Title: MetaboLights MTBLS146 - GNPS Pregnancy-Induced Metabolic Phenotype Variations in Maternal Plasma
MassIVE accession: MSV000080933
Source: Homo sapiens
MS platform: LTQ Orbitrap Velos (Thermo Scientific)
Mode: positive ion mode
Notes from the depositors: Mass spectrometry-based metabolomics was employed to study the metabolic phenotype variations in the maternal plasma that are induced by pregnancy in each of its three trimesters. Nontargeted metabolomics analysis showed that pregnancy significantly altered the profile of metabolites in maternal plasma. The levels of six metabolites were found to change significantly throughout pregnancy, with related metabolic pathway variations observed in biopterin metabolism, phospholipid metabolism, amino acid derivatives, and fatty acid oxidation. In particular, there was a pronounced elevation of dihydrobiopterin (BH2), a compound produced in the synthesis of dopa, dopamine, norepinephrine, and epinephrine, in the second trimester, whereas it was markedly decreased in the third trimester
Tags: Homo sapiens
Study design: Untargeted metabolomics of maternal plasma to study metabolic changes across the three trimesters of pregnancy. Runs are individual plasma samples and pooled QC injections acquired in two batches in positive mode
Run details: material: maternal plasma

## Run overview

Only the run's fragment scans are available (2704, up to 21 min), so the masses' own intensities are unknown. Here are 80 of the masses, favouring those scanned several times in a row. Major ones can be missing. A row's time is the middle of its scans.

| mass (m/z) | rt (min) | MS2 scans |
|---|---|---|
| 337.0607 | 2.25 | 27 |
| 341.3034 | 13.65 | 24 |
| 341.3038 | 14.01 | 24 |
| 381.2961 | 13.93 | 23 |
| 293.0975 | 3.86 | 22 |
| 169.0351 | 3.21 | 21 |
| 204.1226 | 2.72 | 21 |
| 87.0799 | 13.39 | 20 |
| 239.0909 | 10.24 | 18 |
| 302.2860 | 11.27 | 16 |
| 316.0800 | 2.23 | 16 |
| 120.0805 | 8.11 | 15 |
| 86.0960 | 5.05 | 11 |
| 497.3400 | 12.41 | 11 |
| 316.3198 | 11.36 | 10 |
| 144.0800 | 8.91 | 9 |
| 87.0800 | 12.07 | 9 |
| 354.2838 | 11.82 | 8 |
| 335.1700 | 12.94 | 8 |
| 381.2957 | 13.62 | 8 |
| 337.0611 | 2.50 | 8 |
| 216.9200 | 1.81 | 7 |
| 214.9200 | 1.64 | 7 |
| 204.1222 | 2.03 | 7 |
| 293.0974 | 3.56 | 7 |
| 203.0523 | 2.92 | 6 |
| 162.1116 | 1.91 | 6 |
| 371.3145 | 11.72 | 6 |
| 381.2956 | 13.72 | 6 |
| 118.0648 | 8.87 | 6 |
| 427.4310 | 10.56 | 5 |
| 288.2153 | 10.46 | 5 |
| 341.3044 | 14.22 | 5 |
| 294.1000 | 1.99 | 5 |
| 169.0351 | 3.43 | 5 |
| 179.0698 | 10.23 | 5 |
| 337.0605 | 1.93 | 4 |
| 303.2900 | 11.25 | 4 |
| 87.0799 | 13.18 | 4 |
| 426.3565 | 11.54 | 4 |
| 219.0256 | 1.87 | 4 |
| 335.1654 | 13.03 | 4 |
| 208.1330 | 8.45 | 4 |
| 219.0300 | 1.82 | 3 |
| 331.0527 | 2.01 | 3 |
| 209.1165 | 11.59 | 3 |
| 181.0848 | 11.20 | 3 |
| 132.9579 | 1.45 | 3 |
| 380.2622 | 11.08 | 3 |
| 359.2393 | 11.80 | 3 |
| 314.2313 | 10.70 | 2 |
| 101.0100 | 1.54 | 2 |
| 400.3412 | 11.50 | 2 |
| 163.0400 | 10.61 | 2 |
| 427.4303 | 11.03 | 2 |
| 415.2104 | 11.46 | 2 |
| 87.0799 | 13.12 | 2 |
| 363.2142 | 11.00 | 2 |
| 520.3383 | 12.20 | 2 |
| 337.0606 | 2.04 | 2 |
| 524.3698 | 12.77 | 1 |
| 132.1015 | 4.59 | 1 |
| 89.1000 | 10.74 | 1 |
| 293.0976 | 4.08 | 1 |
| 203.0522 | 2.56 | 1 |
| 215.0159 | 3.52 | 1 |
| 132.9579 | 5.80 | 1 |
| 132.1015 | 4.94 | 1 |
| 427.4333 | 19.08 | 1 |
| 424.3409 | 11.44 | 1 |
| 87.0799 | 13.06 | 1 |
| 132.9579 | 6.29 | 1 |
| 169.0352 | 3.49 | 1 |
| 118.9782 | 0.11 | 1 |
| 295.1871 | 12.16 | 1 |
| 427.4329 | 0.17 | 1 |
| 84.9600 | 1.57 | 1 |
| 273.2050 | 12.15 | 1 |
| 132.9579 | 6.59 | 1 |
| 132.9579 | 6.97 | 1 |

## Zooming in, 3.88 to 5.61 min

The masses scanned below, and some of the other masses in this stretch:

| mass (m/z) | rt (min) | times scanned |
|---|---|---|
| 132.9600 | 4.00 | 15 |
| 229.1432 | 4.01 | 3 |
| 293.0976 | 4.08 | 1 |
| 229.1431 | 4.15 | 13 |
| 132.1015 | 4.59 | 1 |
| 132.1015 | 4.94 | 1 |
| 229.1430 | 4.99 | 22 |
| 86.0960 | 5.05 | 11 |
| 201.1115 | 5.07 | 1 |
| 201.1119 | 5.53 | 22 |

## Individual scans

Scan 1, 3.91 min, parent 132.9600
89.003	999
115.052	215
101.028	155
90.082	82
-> Reads as inorganic or metal-containing ion. A better scan would help confirm this. Confidence 0.78.

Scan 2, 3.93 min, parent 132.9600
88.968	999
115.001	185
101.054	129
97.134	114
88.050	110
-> Reads as inorganic or metal-containing ion. A better scan would help confirm this. Confidence 0.78.

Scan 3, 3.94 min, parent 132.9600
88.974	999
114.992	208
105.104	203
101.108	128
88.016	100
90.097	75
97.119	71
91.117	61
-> Reads as inorganic or metal-containing ion. A better scan would help confirm this. Confidence 0.78.

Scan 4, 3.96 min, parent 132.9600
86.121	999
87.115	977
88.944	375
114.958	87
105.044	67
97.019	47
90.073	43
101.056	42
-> Reads as inorganic or metal-containing ion. A better scan would help confirm this. Confidence 0.78.

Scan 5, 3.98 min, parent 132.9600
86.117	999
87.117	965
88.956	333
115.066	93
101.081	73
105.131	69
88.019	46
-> Reads as inorganic or metal-containing ion. A better scan would help confirm this. Confidence 0.78.

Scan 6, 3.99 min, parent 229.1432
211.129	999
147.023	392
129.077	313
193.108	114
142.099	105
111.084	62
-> Ion formula probably C12H21O4+. A better scan would help confirm this.

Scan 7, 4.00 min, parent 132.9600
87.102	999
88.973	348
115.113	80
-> Reads as inorganic or metal-containing ion. A better scan would help confirm this. Confidence 0.78.

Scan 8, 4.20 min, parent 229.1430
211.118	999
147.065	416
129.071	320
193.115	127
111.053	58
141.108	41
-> Ion formula probably C12H21O4+. A better scan would help confirm this. Much of the strong signal is not assigned to this ion.

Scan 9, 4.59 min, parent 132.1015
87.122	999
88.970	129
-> Ion formula probably C6H14NO2+. Much of the strong signal is not assigned to this ion.

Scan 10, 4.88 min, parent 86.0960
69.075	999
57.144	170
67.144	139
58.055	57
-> Ion formula probably C5H12N+. A better scan would help confirm this. Much of the strong signal is not assigned to this ion.

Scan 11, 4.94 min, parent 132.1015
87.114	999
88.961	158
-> Ion formula probably C6H14NO2+. A better scan would help confirm this. Much of the strong signal is not assigned to this ion.

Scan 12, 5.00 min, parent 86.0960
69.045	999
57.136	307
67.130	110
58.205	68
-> Ion formula probably C5H12N+. A better scan would help confirm this. Much of the strong signal is not assigned to this ion.

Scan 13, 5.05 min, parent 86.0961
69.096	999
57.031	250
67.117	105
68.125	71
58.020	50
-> Ion formula probably C5H12N+. A better scan would help confirm this. Much of the strong signal is not assigned to this ion.

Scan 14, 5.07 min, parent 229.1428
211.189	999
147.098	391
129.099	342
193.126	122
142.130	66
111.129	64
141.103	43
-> Ion formula probably C12H21O4+. A better scan would help confirm this. Much of the strong signal is not assigned to this ion.

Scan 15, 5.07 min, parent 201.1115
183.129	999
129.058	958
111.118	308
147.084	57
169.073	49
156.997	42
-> Ion formula probably C10H17O4+. A better scan would help confirm this. Much of the strong signal is not assigned to this ion.

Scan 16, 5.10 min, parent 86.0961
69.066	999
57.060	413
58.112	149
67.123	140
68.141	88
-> Ion formula C5H12N+; adduct and structure open. A better scan would help confirm this.

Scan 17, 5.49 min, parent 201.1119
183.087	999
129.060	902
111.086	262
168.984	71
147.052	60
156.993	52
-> Ion formula probably C10H17O4+. A better scan would help confirm this. Much of the strong signal is not assigned to this ion.

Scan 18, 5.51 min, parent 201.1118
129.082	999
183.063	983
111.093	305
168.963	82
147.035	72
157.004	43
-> Ion formula probably C10H17O4+. A better scan would help confirm this. Much of the strong signal is not assigned to this ion.

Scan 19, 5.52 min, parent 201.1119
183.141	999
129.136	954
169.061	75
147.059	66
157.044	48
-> Ion formula probably C10H17O4+. A better scan would help confirm this. Much of the strong signal is not assigned to this ion.

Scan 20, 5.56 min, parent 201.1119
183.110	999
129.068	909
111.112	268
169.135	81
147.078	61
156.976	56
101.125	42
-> Ion formula probably C10H17O4+. A better scan would help confirm this. Much of the strong signal is not assigned to this ion.

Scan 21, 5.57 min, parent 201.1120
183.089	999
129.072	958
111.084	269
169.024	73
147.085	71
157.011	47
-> Ion formula probably C10H17O4+. A better scan would help confirm this. Much of the strong signal is not assigned to this ion.

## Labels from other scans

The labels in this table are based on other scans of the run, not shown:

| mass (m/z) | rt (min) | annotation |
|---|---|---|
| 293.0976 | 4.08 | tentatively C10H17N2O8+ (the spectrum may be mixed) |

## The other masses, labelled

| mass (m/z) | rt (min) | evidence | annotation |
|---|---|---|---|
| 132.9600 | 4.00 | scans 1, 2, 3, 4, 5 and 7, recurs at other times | probably an inorganic or metal-containing ion (perhaps background, or a peak's tail) |
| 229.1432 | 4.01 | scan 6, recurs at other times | tentatively C12H21O4+ (perhaps background, or a peak's tail) |
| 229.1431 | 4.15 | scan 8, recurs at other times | tentatively C12H21O4+ (the spectrum may be mixed) (perhaps background, or a peak's tail) |
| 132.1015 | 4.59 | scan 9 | tentatively C6H14NO2+ (the spectrum may be mixed) |
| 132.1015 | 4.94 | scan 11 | tentatively C6H14NO2+ (the spectrum may be mixed) |
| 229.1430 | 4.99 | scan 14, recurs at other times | tentatively C12H21O4+ (the spectrum may be mixed) (perhaps background, or a peak's tail) |
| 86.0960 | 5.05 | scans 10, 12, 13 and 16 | tentatively C5H12N+ (the spectrum may be mixed) |
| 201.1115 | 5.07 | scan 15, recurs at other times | tentatively C10H17O4+ (the spectrum may be mixed) (perhaps background, or a peak's tail) |
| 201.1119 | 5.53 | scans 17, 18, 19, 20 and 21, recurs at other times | tentatively C10H17O4+ (the spectrum may be mixed) (perhaps background, or a peak's tail) |